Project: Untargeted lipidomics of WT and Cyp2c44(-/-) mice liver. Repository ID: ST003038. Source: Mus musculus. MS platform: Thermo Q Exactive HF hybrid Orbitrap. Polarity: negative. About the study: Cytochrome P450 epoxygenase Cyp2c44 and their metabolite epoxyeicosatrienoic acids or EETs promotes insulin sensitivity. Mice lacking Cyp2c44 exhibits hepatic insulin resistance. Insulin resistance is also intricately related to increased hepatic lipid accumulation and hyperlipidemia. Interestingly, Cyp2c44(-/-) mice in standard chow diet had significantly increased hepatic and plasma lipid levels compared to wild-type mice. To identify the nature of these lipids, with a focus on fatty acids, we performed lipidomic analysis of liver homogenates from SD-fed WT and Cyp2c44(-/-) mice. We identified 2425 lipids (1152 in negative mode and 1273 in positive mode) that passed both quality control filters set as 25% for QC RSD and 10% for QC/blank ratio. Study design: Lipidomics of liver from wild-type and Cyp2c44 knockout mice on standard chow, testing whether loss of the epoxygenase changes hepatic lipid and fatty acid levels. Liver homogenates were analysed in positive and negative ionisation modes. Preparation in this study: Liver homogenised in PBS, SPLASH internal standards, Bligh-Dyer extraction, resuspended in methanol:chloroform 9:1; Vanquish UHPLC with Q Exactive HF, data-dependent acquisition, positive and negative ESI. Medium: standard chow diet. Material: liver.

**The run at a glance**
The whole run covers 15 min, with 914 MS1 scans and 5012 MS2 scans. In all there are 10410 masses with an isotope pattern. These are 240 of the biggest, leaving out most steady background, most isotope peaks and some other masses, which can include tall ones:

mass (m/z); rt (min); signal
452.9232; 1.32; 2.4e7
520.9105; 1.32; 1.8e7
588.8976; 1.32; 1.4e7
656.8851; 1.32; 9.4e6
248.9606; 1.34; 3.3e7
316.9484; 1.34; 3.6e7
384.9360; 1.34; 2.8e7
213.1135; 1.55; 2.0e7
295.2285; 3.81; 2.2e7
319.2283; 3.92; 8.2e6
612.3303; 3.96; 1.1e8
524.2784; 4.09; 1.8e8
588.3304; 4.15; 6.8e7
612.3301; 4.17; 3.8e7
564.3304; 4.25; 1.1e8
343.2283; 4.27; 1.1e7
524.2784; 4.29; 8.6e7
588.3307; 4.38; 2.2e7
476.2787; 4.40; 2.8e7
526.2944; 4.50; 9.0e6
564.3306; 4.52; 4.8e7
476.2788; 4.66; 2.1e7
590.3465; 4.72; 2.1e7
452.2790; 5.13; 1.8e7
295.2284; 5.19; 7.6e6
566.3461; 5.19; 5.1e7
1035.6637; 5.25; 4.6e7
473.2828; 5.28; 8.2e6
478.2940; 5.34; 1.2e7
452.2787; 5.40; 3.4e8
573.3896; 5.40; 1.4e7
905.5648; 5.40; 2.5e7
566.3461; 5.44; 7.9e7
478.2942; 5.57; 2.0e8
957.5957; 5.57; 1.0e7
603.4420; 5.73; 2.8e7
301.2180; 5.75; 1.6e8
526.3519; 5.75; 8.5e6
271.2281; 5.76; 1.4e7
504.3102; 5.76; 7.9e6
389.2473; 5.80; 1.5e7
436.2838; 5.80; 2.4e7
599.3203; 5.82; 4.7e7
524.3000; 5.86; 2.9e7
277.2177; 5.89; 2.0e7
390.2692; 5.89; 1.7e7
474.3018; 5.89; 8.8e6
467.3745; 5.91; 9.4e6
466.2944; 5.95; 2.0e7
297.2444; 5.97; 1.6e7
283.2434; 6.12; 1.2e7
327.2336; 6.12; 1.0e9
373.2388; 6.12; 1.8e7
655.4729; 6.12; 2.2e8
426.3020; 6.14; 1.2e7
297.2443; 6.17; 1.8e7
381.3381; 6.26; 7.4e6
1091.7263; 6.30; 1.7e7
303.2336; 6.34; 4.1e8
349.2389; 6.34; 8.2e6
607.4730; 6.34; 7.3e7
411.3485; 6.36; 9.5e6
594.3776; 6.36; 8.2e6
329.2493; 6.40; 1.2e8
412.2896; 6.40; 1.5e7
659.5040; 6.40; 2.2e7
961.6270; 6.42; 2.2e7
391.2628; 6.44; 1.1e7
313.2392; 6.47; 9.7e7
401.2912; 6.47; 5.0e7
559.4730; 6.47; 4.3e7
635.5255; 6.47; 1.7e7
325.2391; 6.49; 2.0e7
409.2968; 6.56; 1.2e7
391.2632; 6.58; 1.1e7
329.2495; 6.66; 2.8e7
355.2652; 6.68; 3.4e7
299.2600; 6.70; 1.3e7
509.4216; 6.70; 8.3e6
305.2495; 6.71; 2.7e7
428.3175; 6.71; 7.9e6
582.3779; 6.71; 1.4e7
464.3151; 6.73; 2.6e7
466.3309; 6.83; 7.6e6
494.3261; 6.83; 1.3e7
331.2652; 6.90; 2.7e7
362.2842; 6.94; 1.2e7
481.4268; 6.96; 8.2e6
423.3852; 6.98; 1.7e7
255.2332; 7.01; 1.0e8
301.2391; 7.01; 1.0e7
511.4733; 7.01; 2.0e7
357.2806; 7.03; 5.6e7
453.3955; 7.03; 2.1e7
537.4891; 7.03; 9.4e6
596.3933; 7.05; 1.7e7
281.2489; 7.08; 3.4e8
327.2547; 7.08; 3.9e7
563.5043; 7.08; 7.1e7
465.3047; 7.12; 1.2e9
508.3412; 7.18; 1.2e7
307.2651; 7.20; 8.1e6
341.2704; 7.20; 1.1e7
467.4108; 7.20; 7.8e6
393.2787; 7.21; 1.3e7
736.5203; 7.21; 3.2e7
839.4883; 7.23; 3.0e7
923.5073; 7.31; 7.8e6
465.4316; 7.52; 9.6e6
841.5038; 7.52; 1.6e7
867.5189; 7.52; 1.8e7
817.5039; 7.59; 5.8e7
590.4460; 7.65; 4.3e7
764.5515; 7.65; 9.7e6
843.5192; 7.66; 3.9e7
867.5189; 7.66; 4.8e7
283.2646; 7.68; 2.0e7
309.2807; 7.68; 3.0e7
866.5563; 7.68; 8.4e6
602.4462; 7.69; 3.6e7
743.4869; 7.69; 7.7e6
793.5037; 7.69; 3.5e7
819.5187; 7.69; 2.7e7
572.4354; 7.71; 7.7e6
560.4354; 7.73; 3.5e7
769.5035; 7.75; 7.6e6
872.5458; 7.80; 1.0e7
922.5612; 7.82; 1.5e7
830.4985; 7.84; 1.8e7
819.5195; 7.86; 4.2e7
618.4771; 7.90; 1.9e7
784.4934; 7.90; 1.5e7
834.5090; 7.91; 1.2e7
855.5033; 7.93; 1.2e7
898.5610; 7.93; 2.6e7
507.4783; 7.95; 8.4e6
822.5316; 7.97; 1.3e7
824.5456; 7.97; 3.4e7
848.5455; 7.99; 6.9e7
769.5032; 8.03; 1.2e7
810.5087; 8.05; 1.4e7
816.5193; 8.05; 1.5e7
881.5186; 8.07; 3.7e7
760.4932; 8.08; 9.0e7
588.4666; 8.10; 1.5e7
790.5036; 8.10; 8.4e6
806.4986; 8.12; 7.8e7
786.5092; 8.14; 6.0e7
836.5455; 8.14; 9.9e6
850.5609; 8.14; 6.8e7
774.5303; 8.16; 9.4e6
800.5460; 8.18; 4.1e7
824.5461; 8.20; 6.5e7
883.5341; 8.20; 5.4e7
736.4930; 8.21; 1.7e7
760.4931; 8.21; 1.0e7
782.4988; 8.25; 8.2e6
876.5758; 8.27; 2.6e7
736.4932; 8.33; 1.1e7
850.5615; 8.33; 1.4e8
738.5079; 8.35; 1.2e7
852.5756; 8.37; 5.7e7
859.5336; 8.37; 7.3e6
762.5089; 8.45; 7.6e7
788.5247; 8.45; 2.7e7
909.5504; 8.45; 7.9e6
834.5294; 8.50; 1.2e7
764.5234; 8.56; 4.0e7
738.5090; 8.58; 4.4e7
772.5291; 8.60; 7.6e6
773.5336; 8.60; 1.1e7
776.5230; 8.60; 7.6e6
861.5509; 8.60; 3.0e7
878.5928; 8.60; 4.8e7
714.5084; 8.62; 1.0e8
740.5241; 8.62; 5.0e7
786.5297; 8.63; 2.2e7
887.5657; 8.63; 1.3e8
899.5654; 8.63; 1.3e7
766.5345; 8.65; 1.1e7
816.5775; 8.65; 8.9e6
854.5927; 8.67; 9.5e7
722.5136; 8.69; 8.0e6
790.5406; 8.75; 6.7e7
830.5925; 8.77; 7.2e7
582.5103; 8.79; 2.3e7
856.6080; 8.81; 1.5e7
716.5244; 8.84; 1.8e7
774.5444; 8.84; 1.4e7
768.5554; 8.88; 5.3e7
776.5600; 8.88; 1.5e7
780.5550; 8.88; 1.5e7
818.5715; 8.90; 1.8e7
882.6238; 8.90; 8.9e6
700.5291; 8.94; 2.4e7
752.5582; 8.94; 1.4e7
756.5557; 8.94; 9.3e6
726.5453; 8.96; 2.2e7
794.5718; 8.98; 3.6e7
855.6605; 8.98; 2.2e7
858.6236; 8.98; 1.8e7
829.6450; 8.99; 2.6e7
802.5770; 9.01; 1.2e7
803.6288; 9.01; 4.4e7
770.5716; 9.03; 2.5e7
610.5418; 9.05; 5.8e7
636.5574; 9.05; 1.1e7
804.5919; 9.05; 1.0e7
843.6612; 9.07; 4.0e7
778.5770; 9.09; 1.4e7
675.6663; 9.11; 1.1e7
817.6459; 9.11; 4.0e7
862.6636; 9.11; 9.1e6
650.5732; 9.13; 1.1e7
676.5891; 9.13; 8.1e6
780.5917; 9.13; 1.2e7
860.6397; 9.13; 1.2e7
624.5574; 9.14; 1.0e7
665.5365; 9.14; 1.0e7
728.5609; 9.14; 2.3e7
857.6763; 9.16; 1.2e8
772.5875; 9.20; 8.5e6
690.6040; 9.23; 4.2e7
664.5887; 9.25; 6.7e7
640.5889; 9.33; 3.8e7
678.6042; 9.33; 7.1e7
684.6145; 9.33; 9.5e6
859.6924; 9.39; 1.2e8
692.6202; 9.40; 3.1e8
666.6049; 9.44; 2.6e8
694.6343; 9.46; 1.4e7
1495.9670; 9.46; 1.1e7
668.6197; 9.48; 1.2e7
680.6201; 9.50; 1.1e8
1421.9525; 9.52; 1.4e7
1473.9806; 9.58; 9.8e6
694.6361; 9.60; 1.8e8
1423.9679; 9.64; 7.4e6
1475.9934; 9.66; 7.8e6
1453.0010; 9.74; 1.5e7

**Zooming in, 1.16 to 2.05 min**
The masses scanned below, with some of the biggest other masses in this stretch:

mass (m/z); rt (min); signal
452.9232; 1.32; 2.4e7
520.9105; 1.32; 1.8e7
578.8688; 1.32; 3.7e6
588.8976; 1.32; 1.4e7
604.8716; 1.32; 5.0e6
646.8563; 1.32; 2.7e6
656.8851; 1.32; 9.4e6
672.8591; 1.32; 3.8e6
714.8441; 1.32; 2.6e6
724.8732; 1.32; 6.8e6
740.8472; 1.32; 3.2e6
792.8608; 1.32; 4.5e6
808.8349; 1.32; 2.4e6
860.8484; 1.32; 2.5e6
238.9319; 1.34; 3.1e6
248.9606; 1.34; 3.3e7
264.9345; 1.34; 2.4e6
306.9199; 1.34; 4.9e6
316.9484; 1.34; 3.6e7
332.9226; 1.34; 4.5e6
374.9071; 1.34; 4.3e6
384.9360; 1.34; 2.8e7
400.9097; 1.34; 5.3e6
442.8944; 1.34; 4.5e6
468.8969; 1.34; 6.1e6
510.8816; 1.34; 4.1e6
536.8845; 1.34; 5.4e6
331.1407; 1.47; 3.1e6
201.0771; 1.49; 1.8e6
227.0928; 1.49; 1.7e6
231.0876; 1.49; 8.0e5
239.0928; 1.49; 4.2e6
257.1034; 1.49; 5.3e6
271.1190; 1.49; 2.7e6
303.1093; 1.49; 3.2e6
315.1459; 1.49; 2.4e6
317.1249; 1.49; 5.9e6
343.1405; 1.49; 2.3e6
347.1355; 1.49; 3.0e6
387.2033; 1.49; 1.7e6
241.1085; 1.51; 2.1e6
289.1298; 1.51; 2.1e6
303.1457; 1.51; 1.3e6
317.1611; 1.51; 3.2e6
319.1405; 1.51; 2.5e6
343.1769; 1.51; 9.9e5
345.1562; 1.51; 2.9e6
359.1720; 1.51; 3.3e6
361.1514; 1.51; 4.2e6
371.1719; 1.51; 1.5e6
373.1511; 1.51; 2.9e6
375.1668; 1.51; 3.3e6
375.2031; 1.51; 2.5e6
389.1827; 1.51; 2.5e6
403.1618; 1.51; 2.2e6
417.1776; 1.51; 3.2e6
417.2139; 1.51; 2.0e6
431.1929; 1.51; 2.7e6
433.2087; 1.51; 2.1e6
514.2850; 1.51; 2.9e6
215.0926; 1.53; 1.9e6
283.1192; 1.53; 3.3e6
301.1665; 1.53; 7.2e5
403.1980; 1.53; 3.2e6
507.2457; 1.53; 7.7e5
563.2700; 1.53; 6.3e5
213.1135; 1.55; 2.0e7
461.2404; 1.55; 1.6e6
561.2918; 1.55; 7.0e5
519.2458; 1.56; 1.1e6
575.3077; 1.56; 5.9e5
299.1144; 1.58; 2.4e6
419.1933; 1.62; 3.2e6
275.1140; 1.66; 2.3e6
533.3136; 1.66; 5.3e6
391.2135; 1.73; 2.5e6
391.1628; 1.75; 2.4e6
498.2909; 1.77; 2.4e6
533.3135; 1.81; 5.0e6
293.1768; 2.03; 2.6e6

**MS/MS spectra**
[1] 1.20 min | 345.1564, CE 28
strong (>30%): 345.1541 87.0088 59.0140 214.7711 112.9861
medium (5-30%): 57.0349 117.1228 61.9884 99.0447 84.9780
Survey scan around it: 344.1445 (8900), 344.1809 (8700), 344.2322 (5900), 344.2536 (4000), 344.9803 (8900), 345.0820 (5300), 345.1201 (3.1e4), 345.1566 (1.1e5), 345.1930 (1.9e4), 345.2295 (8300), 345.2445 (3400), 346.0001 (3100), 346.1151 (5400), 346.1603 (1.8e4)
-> Ion formula C16H25O8-; adduct and structure open. A better scan would help confirm this. Confidence 0.92.
Fragment ions:
- m/z 345.1541 C16H25O8- (precursor)
- m/z 99.0447 C5H7O2-
- m/z 87.0088 C3H3O3-
- m/z 59.0140 C2H3O2-
- m/z 57.0349 C3H5O-

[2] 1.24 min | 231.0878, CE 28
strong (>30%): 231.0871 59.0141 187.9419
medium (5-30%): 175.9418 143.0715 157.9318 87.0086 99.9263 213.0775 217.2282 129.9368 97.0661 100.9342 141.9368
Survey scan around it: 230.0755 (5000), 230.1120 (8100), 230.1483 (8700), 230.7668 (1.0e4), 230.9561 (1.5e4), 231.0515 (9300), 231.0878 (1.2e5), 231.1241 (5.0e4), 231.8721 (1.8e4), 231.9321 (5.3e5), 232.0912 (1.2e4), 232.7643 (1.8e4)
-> Best ion formula, uncertain: C10H15O6-.

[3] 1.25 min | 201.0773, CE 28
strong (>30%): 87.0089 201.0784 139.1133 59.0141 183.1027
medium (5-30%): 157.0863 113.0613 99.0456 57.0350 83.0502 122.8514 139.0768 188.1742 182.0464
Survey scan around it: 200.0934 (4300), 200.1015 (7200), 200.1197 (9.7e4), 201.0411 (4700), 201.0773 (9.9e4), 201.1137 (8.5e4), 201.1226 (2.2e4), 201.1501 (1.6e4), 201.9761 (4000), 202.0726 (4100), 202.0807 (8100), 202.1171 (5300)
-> Best ion formula, uncertain: C9H13O5-. A better scan would help confirm this. Confidence 0.83. The spectrum may be mixed.
Fragment ions:
- m/z 201.0784 C9H13O5- (precursor)
- m/z 157.0863 C8H13O3- (CO2 lost)
- m/z 139.0768 C8H11O2- (CH2O3 lost)
- m/z 113.0613 C6H9O2- (C3H4O3 lost)
- m/z 99.0456 C5H7O2-
- m/z 87.0089 C3H3O3-
- m/z 83.0502 C5H7O-
- m/z 59.0141 C2H3O2-
- m/z 57.0350 C3H5O-

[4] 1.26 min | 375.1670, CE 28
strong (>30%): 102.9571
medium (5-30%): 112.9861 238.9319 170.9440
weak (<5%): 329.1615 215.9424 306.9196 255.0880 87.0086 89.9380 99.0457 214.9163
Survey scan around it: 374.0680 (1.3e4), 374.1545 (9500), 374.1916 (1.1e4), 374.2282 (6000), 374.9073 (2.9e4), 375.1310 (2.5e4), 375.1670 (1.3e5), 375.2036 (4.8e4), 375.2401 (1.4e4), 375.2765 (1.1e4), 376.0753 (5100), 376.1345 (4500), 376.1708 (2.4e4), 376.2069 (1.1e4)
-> Best ion formula, uncertain: C17H27O9-. A better scan would help confirm this. Some main peaks are unassigned, so the spectrum may be mixed.

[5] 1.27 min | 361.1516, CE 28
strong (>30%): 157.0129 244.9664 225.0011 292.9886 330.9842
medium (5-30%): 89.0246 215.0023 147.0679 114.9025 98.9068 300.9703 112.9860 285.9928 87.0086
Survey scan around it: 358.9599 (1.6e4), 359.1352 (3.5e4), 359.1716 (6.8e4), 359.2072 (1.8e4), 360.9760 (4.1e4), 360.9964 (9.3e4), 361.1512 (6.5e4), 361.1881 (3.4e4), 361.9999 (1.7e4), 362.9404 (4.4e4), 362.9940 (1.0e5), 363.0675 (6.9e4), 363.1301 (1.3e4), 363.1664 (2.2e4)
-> Comes out with scan 4, and the two masses fit one molecule, C15H24O7, as [M+CH3COO]- there and [M+HCOO]- here. That would make the ion C16H25O9-.

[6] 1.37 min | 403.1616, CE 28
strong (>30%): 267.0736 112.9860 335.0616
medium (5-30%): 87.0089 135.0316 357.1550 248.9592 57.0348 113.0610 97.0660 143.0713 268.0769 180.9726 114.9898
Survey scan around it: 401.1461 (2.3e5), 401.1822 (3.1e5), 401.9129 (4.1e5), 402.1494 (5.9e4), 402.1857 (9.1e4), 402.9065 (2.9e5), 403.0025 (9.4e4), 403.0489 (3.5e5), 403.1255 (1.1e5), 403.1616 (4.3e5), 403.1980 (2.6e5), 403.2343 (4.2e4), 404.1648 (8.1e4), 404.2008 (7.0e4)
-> Best ion formula, uncertain: C18H27O10-. The spectrum may be mixed.

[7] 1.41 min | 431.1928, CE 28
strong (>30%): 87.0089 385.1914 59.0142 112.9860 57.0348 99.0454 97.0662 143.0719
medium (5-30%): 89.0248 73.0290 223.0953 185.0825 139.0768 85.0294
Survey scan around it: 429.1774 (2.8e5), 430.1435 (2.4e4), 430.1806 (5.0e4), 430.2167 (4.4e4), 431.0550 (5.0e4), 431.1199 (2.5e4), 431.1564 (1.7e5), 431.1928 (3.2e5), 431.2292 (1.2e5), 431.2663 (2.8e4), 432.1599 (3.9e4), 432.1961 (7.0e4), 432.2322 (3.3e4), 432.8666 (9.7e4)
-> Best ion formula, uncertain: C20H31O10-. Confidence 0.78. The spectrum may be mixed.
Fragment ions:
- m/z 185.0825 C9H13O4-
- m/z 143.0719 C7H11O3-
- m/z 139.0768 C8H11O2-
- m/z 99.0454 C5H7O2-
- m/z 97.0662 C6H9O-
- m/z 89.0248 C3H5O3-
- m/z 87.0089 C3H3O3-
- m/z 85.0294 C4H5O2-
- m/z 73.0290 C3H5O2-
- m/z 59.0142 C2H3O2-
- m/z 57.0348 C3H5O-

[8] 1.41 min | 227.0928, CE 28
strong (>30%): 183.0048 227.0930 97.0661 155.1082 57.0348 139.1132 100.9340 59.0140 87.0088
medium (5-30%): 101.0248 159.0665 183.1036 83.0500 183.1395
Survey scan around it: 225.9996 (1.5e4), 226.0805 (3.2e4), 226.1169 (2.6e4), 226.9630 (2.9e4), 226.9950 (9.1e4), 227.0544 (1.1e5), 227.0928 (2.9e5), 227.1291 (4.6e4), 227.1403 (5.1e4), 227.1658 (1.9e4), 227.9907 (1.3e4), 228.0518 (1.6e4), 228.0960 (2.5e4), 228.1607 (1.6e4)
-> Likely formula C11H16O5 ([M-H]-, ion C11H15O5-). Confidence 0.95. The spectrum may be mixed.
Fragment ions:
- m/z 227.0930 C11H15O5- (precursor)
- m/z 183.1036 C10H15O3- (CO2 lost)
- m/z 159.0665 C7H11O4- (C4H4O lost)
- m/z 155.1082 C9H15O2- (C2O3 lost)
- m/z 139.1132 C9H15O- (C2O4 lost)
- m/z 101.0248 C4H5O3-
- m/z 97.0661 C6H9O-
- m/z 87.0088 C3H3O3-
- m/z 83.0500 C5H7O-
- m/z 59.0140 C2H3O2-
- m/z 57.0348 C3H5O-

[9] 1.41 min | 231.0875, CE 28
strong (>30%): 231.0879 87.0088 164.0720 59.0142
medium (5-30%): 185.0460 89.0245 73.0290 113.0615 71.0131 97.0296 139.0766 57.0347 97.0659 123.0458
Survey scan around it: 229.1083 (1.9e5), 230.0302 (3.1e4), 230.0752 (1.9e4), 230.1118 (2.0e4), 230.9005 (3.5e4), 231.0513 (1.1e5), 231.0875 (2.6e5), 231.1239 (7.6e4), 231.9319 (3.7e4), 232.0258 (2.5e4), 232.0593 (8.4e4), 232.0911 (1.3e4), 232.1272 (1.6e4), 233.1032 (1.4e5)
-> Ion formula C10H15O6-; adduct and structure open. Confidence 1.00.
Fragment ions:
- m/z 231.0879 C10H15O6- (precursor)
- m/z 185.0460 C8H9O5- (C2H6O lost)
- m/z 139.0766 C8H11O2- (C2H4O4 lost)
- m/z 123.0458 C7H7O2-
- m/z 113.0615 C6H9O2-
- m/z 97.0659 C6H9O-
- m/z 97.0296 C5H5O2-
- m/z 89.0245 C3H5O3-
- m/z 87.0088 C3H3O3-
- m/z 73.0290 C3H5O2-
- m/z 71.0131 C3H3O2-
- m/z 59.0142 C2H3O2-
- m/z 57.0347 C3H5O-

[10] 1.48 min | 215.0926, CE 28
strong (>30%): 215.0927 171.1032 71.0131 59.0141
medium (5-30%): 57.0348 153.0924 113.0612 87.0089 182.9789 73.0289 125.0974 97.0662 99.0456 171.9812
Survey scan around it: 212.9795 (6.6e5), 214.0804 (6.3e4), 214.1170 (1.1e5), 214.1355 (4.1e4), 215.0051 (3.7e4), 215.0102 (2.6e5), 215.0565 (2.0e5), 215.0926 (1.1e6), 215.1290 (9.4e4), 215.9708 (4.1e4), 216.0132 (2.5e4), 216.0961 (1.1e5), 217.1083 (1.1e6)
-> Ion formula C10H15O5-; adduct and structure open. Confidence 1.00.
Fragment ions:
- m/z 215.0927 C10H15O5- (precursor)
- m/z 171.1032 C9H15O3- (CO2 lost)
- m/z 153.0924 C9H13O2- (CH2O3 lost)
- m/z 125.0974 C8H13O- (C2H2O4 lost)
- m/z 113.0612 C6H9O2-
- m/z 99.0456 C5H7O2-
- m/z 97.0662 C6H9O-
- m/z 87.0089 C3H3O3-
- m/z 73.0289 C3H5O2-
- m/z 71.0131 C3H3O2-
- m/z 59.0141 C2H3O2-
- m/z 57.0348 C3H5O-

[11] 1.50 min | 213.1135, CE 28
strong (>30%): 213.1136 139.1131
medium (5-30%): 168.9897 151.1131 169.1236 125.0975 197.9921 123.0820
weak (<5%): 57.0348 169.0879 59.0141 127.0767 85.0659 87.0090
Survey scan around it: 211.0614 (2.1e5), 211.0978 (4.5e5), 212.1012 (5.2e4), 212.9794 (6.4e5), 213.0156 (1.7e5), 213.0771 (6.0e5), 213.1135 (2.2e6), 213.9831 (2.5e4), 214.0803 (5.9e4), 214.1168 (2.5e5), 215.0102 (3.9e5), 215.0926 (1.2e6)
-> Ion formula C11H17O4-; adduct and structure open. Confidence 1.00.
Fragment ions:
- m/z 213.1136 C11H17O4- (precursor)
- m/z 169.1236 C10H17O2- (CO2 lost)
- m/z 169.0879 C9H13O3- (C2H4O lost)
- m/z 151.1131 C10H15O- (CH2O3 lost)
- m/z 139.1131 C9H15O- (C2H2O3 lost)
- m/z 127.0767 C7H11O2- (C4H6O2 lost)
- m/z 125.0975 C8H13O- (C3H4O3 lost)
- m/z 123.0820 C8H11O- (C3H6O3 lost)
- m/z 87.0090 C3H3O3-
- m/z 85.0659 C5H9O-
- m/z 59.0141 C2H3O2-
- m/z 57.0348 C3H5O-

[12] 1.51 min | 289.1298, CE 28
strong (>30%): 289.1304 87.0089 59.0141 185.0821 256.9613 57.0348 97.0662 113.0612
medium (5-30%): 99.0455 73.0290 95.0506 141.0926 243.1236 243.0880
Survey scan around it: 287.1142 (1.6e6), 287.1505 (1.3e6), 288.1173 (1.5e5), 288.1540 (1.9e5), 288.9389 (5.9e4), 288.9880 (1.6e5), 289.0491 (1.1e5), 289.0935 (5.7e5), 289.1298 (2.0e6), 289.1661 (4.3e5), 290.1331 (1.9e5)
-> Ion formula C13H21O7-; adduct and structure open. Confidence 0.97.
Fragment ions:
- m/z 289.1304 C13H21O7- (precursor)
- m/z 243.1236 C12H19O5- (CH2O2 lost)
- m/z 243.0880 C11H15O6- (C2H6O lost)
- m/z 185.0821 C9H13O4-
- m/z 141.0926 C8H13O2-
- m/z 113.0612 C6H9O2-
- m/z 99.0455 C5H7O2-
- m/z 97.0662 C6H9O-
- m/z 95.0506 C6H7O-
- m/z 87.0089 C3H3O3-
- m/z 73.0290 C3H5O2-
- m/z 59.0141 C2H3O2-
- m/z 57.0348 C3H5O-

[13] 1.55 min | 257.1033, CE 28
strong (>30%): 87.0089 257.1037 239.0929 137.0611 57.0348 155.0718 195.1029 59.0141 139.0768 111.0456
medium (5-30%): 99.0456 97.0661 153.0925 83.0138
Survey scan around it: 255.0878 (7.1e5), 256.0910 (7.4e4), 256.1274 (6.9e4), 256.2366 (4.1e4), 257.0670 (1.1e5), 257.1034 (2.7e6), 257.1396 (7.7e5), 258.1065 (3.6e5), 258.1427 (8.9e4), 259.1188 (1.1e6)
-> Ion formula C12H17O6-; adduct and structure open. Confidence 1.00.
Fragment ions:
- m/z 257.1037 C12H17O6- (precursor)
- m/z 239.0929 C12H15O5- (H2O lost)
- m/z 195.1029 C11H15O3- (CH2O3 lost)
- m/z 155.0718 C8H11O3-
- m/z 153.0925 C9H13O2-
- m/z 139.0768 C8H11O2-
- m/z 137.0611 C8H9O2-
- m/z 111.0456 C6H7O2-
- m/z 99.0456 C5H7O2-
- m/z 97.0661 C6H9O-
- m/z 87.0089 C3H3O3-
- m/z 83.0138 C4H3O2-
- m/z 59.0141 C2H3O2-
- m/z 57.0348 C3H5O-

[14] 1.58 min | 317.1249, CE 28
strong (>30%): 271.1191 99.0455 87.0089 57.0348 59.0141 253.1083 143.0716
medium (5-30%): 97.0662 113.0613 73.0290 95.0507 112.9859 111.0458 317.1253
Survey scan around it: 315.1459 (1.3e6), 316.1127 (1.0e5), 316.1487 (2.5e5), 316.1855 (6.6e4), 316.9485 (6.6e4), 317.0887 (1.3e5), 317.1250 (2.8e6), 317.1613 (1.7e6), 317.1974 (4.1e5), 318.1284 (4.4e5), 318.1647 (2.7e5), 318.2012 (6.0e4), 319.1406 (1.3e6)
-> Ion formula C14H21O8-; adduct and structure open. Confidence 0.94.
Fragment ions:
- m/z 317.1253 C14H21O8- (precursor)
- m/z 271.1191 C13H19O6- (CH2O2 lost)
- m/z 253.1083 C13H17O5- (CH2O2 + H2O lost)
- m/z 143.0716 C7H11O3-
- m/z 113.0613 C6H9O2-
- m/z 111.0458 C6H7O2-
- m/z 99.0455 C5H7O2-
- m/z 97.0662 C6H9O-
- m/z 95.0507 C6H7O-
- m/z 87.0089 C3H3O3-
- m/z 73.0290 C3H5O2-
- m/z 59.0141 C2H3O2-
- m/z 57.0348 C3H5O-

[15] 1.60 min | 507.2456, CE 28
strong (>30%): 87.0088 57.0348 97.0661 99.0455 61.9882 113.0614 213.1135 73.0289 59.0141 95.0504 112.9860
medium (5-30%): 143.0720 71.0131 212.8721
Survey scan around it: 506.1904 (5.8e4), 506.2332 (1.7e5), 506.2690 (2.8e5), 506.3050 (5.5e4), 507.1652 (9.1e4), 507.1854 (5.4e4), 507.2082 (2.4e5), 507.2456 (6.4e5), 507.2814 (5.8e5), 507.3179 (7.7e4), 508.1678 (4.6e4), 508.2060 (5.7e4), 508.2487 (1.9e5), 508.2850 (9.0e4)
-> Best ion formula, uncertain: C23H39O12-. Confidence 0.76. The spectrum may be mixed.
Fragment ions:
- m/z 213.1135 C11H17O4-
- m/z 143.0720 C7H11O3-
- m/z 113.0614 C6H9O2-
- m/z 99.0455 C5H7O2-
- m/z 97.0661 C6H9O-
- m/z 95.0504 C6H7O-
- m/z 87.0088 C3H3O3-
- m/z 73.0289 C3H5O2-
- m/z 71.0131 C3H3O2-
- m/z 59.0141 C2H3O2-
- m/z 57.0348 C3H5O-

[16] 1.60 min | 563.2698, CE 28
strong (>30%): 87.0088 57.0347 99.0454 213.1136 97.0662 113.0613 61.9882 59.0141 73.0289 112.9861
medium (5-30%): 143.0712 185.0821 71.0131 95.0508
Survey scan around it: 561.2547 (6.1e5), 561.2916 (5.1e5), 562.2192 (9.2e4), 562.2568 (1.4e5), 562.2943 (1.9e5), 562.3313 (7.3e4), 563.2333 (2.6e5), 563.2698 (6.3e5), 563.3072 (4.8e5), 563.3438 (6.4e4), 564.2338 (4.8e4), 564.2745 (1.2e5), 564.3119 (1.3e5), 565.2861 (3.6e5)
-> Best ion formula, uncertain: C26H43O13-. Another ion of the same compound would help confirm this. Confidence 0.67. The spectrum may be mixed.
Fragment ions:
- m/z 213.1136 C11H17O4-
- m/z 185.0821 C9H13O4-
- m/z 143.0712 C7H11O3-
- m/z 113.0613 C6H9O2-
- m/z 99.0454 C5H7O2-
- m/z 97.0662 C6H9O-
- m/z 95.0508 C6H7O-
- m/z 87.0088 C3H3O3-
- m/z 73.0289 C3H5O2-
- m/z 71.0131 C3H3O2-
- m/z 59.0141 C2H3O2-
- m/z 57.0347 C3H5O-

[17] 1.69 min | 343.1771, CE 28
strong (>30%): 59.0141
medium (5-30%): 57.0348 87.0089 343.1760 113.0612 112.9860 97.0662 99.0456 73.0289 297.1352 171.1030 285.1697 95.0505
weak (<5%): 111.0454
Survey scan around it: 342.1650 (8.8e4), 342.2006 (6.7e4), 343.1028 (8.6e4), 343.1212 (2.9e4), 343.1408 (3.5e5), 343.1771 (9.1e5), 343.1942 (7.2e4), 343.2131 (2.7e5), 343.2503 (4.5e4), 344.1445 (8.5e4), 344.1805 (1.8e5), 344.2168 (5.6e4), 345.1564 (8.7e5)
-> Ion formula C17H27O7-; adduct and structure open. Another ion of the same compound would help confirm this. Confidence 0.96.
Fragment ions:
- m/z 343.1760 C17H27O7- (precursor)
- m/z 297.1352 C15H21O6- (C2H6O lost)
- m/z 171.1030 C9H15O3-
- m/z 113.0612 C6H9O2-
- m/z 111.0454 C6H7O2-
- m/z 99.0456 C5H7O2-
- m/z 97.0662 C6H9O-
- m/z 95.0505 C6H7O-
- m/z 87.0089 C3H3O3-
- m/z 73.0289 C3H5O2-
- m/z 59.0141 C2H3O2-
- m/z 57.0348 C3H5O-

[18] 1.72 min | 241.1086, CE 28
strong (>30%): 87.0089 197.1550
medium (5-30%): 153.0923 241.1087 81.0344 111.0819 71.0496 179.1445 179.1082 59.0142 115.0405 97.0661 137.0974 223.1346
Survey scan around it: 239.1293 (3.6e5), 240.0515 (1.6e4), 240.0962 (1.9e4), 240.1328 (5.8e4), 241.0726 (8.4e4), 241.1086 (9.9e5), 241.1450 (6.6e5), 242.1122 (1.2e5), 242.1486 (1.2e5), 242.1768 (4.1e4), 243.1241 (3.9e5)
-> Ion formula C12H17O5-; adduct and structure open. Confidence 0.99.
Fragment ions:
- m/z 241.1087 C12H17O5- (precursor)
- m/z 179.1082 C11H15O2- (CH2O3 lost)
- m/z 153.0923 C9H13O2- (C3H4O3 lost)
- m/z 137.0974 C9H13O-
- m/z 115.0405 C5H7O3-
- m/z 111.0819 C7H11O-
- m/z 97.0661 C6H9O-
- m/z 87.0089 C3H3O3-
- m/z 81.0344 C5H5O-
- m/z 71.0496 C4H7O-
- m/z 59.0142 C2H3O2-

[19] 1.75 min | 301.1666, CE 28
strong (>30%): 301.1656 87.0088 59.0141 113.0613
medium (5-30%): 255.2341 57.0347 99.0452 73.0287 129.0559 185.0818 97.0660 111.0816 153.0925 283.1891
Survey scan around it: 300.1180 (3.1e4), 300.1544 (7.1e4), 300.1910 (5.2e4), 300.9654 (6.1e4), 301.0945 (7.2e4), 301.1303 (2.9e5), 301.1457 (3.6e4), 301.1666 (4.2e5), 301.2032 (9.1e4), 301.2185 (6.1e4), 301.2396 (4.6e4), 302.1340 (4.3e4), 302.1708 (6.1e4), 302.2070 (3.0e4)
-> Ion formula C15H25O6-; adduct and structure open. Confidence 0.99.
Fragment ions:
- m/z 301.1656 C15H25O6- (precursor)
- m/z 185.0818 C9H13O4-
- m/z 153.0925 C9H13O2-
- m/z 129.0559 C6H9O3-
- m/z 113.0613 C6H9O2-
- m/z 111.0816 C7H11O-
- m/z 99.0452 C5H7O2-
- m/z 97.0660 C6H9O-
- m/z 87.0088 C3H3O3-
- m/z 73.0287 C3H5O2-
- m/z 59.0141 C2H3O2-
- m/z 57.0347 C3H5O-

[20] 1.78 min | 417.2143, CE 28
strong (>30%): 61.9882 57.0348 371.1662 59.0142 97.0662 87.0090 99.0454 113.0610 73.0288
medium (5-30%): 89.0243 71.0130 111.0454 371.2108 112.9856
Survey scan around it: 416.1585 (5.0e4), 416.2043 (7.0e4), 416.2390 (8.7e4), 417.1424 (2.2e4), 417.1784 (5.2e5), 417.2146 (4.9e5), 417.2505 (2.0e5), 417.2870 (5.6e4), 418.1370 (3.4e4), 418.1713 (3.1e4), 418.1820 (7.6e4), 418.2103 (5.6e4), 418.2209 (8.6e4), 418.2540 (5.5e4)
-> Best ion formula, uncertain: C20H33O9-. A better scan would help confirm this. Confidence 0.86. The spectrum may be mixed.
Fragment ions:
- m/z 113.0610 C6H9O2-
- m/z 111.0454 C6H7O2-
- m/z 99.0454 C5H7O2-
- m/z 97.0662 C6H9O-
- m/z 89.0243 C3H5O3-
- m/z 87.0090 C3H3O3-
- m/z 73.0288 C3H5O2-
- m/z 71.0130 C3H3O2-
- m/z 59.0142 C2H3O2-
- m/z 57.0348 C3H5O-

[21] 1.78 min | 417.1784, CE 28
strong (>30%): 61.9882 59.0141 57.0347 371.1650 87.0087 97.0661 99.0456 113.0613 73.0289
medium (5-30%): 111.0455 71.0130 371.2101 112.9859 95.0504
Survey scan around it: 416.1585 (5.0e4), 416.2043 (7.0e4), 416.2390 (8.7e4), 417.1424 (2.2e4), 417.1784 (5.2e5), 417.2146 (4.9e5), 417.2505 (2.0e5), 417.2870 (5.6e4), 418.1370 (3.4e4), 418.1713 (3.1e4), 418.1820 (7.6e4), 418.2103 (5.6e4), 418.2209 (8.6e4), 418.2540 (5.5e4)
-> This mass peaks at the same time as that of scan 7, and together they fit one molecule, C18H28O8, as [M+CH3COO]- there and [M+HCOO]- here. Without that clue: Fragments with one fitting formula: 113.0613 C6H9O2-, 111.0455 C6H7O2-, 99.0456 C5H7O2-, 97.0661 C6H9O-, 95.0504 C6H7O-, 87.0087 C3H3O3-, 73.0289 C3H5O2-, 59.0141 C2H3O2-, 57.0347 C3H5O-. Formula candidates: C20H25N4O6-, score 0.30. The spectrum may be mixed.

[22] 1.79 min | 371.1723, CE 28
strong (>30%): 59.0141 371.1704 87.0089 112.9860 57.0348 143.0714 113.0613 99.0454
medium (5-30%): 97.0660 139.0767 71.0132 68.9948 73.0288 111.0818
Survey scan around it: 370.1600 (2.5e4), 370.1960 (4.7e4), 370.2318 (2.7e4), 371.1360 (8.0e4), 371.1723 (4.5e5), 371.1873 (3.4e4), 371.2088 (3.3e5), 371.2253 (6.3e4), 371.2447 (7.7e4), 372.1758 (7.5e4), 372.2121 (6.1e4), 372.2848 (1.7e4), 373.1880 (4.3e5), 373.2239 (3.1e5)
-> This mass peaks at the same time as that of scan 7, and the two masses fit one molecule, C18H28O8, as [M+CH3COO]- there and [M-H]- here. That would make the ion C18H27O8-.
Fragment ions:
- m/z 371.1704 C18H27O8- (precursor)
- m/z 143.0714 C7H11O3-
- m/z 139.0767 C8H11O2-
- m/z 113.0613 C6H9O2-
- m/z 111.0818 C7H11O-
- m/z 99.0454 C5H7O2-
- m/z 97.0660 C6H9O-
- m/z 87.0089 C3H3O3-
- m/z 73.0288 C3H5O2-
- m/z 71.0132 C3H3O2-
- m/z 59.0141 C2H3O2-
- m/z 57.0348 C3H5O-

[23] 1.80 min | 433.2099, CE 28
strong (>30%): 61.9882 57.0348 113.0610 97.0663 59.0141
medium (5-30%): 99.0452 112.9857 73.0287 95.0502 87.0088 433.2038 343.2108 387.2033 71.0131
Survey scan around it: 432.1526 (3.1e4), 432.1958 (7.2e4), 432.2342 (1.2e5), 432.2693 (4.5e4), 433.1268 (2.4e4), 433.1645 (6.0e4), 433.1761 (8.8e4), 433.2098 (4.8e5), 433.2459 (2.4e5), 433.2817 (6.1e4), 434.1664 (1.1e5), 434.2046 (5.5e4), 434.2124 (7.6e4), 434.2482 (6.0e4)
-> Precursor loses CH2O2 to 387.2033. Formula candidates: C21H29N4O6-, score 0.56. Assuming C21H29N4O6-: fragments: 387.2033 C20H27N4O4-, 113.0610 C6H9O2-, 99.0452 C5H7O2-, 97.0663 C6H9O-, 95.0502 C6H7O-, 87.0088 C3H3O3-, 73.0287 C3H5O2-, 71.0131 C3H3O2-, 59.0141 C2H3O2-, 57.0348 C3H5O-.

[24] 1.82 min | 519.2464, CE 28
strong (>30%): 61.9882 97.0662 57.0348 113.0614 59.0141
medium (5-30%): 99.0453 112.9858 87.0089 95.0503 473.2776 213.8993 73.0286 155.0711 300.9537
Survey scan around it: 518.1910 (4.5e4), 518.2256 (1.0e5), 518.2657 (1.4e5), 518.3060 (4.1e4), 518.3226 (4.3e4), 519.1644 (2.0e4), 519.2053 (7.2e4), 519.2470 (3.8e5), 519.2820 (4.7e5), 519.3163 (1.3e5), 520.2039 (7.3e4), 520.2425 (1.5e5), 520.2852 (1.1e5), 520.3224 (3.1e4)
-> Best ion formula, uncertain: C24H39O12-. Confidence 0.76. The spectrum may be mixed.
Fragment ions:
- m/z 155.0711 C8H11O3-
- m/z 113.0614 C6H9O2-
- m/z 99.0453 C5H7O2-
- m/z 97.0662 C6H9O-
- m/z 95.0503 C6H7O-
- m/z 87.0089 C3H3O3-
- m/z 73.0286 C3H5O2-
- m/z 59.0141 C2H3O2-
- m/z 57.0348 C3H5O-

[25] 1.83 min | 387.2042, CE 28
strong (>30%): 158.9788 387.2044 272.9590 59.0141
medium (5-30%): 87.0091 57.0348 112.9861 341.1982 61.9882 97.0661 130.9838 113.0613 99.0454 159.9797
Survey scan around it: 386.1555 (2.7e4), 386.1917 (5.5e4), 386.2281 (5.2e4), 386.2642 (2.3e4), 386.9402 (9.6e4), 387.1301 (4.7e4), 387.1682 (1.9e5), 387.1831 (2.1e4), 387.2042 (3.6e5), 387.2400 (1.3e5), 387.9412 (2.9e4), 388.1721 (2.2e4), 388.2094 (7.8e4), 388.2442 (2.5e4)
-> Best ion formula, uncertain: C19H31O8-. Another ion of the same compound would help confirm this. The spectrum may be mixed.

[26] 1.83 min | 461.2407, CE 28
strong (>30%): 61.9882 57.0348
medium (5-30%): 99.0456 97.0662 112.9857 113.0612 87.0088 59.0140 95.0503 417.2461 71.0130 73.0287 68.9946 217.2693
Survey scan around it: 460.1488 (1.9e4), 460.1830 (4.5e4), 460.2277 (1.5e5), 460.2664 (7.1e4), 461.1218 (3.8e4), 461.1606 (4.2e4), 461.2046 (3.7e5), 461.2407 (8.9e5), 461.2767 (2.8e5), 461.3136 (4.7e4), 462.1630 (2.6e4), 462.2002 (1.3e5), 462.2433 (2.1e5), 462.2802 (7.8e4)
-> Best ion formula, uncertain: C22H37O10-. Confidence 0.84.
Fragment ions:
- m/z 113.0612 C6H9O2-
- m/z 99.0456 C5H7O2-
- m/z 97.0662 C6H9O-
- m/z 95.0503 C6H7O-
- m/z 87.0088 C3H3O3-
- m/z 73.0287 C3H5O2-
- m/z 71.0130 C3H3O2-
- m/z 59.0140 C2H3O2-
- m/z 57.0348 C3H5O-

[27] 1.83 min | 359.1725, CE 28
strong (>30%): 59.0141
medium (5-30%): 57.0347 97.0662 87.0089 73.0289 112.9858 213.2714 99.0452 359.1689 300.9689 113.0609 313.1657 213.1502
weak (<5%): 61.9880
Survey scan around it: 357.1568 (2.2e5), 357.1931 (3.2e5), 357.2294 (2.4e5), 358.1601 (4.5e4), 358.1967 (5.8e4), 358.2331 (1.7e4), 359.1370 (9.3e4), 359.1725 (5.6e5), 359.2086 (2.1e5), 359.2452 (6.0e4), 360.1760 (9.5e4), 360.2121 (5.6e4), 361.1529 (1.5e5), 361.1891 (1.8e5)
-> Ion formula C17H27O8-; adduct and structure open. Confidence 0.99.
Fragment ions:
- m/z 359.1689 C17H27O8- (precursor)
- m/z 313.1657 C16H25O6- (CH2O2 lost)
- m/z 213.1502 C12H21O3-
- m/z 113.0609 C6H9O2-
- m/z 99.0452 C5H7O2-
- m/z 97.0662 C6H9O-
- m/z 87.0089 C3H3O3-
- m/z 73.0289 C3H5O2-
- m/z 59.0141 C2H3O2-
- m/z 57.0347 C3H5O-

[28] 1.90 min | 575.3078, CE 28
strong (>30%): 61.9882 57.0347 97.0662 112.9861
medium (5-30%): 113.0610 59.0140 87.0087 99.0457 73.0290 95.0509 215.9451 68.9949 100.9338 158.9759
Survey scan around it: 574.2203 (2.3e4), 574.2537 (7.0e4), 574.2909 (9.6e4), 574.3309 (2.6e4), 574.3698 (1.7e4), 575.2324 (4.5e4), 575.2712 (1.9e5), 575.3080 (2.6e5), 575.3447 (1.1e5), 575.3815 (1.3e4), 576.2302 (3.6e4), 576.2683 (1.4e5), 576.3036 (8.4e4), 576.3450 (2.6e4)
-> Fragments with one fitting formula: 113.0610 C6H9O2-, 99.0457 C5H7O2-, 97.0662 C6H9O-, 95.0509 C6H7O-, 87.0087 C3H3O3-, 73.0290 C3H5O2-, 59.0140 C2H3O2-, 57.0347 C3H5O-. The spectrum may be mixed.

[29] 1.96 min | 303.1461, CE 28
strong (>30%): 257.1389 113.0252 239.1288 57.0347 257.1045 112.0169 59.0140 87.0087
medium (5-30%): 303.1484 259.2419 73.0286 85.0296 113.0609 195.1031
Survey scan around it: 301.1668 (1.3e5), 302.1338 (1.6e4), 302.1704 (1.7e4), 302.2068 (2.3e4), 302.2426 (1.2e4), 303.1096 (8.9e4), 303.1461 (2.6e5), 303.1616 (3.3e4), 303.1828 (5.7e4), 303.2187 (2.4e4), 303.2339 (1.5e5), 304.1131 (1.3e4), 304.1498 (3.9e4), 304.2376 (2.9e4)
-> Best ion formula, uncertain: C14H23O7-. Confidence 0.51. The spectrum may be mixed.
Fragment ions:
- m/z 303.1484 C14H23O7- (precursor)
- m/z 257.1389 C13H21O5- (CH2O2 lost)
- m/z 257.1045 C12H17O6- (C2H6O lost)
- m/z 239.1288 C13H19O4- (CH2O2 + H2O lost)
- m/z 195.1031 C11H15O3-
- m/z 113.0609 C6H9O2-
- m/z 113.0252 C5H5O3-
- m/z 112.0169 C5H4O3-•
- m/z 87.0087 C3H3O3-
- m/z 85.0296 C4H5O2-
- m/z 73.0286 C3H5O2-
- m/z 59.0140 C2H3O2-
- m/z 57.0347 C3H5O-

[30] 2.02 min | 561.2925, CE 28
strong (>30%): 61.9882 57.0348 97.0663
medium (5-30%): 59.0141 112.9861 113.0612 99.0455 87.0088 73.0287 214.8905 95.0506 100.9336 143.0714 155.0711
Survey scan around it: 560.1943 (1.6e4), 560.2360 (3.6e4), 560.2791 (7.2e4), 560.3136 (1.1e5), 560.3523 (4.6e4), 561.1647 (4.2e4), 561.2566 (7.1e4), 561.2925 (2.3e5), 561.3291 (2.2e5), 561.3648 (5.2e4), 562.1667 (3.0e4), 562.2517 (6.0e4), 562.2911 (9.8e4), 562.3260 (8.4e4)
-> Fragments with one fitting formula: 143.0714 C7H11O3-, 113.0612 C6H9O2-, 99.0455 C5H7O2-, 97.0663 C6H9O-, 95.0506 C6H7O-, 87.0088 C3H3O3-, 59.0141 C2H3O2-, 57.0348 C3H5O-. The spectrum may be mixed.

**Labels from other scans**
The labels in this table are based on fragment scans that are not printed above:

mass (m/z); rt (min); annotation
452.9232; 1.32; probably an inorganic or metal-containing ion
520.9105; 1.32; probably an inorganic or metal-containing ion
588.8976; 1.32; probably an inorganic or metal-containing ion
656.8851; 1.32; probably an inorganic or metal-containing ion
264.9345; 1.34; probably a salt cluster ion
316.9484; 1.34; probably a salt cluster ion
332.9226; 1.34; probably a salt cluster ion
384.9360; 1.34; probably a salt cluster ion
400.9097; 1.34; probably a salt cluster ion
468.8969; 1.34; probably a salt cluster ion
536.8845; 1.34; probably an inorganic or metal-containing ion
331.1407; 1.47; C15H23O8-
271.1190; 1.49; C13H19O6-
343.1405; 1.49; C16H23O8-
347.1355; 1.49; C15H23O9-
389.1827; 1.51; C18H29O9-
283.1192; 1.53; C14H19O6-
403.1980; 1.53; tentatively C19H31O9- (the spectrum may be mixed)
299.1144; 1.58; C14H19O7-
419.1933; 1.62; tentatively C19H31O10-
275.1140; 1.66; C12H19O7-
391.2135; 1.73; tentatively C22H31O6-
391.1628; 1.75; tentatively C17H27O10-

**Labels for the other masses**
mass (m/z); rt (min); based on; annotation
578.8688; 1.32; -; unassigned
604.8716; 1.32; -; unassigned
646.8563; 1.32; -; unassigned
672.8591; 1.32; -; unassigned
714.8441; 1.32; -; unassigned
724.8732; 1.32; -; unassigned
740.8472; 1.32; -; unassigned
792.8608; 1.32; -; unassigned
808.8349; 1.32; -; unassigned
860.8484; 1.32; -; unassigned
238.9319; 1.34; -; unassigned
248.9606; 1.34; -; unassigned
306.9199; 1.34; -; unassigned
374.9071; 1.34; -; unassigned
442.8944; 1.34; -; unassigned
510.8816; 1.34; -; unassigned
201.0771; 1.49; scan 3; tentatively C9H13O5- (the spectrum may be mixed)
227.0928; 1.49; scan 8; probably C11H16O5 [M-H]- (the spectrum may be mixed)
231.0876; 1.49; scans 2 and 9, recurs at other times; tentatively C10H15O6- (perhaps background, or a peak's tail)
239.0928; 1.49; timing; probably [M-H-H2O]- of the molecule that gives 257.1034 (C12H18O6)
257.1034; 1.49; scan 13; C12H17O6-, which with 303.1093 and 239.0928 fits [M-H]- of C12H18O6
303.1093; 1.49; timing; probably [M+HCOO]- of the molecule that gives 257.1034 (C12H18O6)
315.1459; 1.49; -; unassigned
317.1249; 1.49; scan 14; C14H21O8-
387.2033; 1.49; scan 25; tentatively C19H31O8- (the spectrum may be mixed)
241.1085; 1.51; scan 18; C12H17O5-
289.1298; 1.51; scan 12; C13H21O7-
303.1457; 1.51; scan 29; tentatively C14H23O7- (the spectrum may be mixed)
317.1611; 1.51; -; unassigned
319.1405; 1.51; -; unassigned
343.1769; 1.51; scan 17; probably C17H27O7-
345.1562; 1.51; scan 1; probably C16H25O8-
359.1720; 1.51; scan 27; C17H27O8-
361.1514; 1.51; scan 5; tentatively C16H25O9- (the spectrum may be mixed)
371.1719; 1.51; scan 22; tentatively C18H27O8- (the spectrum may be mixed)
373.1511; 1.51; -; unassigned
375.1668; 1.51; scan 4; tentatively C17H27O9- (the spectrum may be mixed)
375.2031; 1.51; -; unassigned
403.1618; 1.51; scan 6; tentatively C18H27O10- (the spectrum may be mixed)
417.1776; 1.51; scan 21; unassigned
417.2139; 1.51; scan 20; tentatively C20H33O9- (the spectrum may be mixed)
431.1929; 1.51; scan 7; tentatively C20H31O10- (the spectrum may be mixed)
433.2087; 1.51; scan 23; unassigned
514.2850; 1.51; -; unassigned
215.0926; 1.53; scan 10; C10H15O5-
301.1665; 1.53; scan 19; C15H25O6-
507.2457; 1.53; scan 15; tentatively C23H39O12- (the spectrum may be mixed)
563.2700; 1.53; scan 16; tentatively C26H43O13- (the spectrum may be mixed)
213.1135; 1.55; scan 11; C11H17O4-
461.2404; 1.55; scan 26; tentatively C22H37O10-
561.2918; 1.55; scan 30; unassigned
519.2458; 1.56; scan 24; tentatively C24H39O12- (the spectrum may be mixed)
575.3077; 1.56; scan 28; unassigned
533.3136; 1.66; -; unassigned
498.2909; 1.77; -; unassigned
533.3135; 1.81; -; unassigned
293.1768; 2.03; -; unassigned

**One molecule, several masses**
- At 1.49 min, 3 masses probably come from one molecule, C12H18O6: 257.1034 [M-H]-, 303.1093 [M+HCOO]- and 239.0928 [M-H-H2O]-.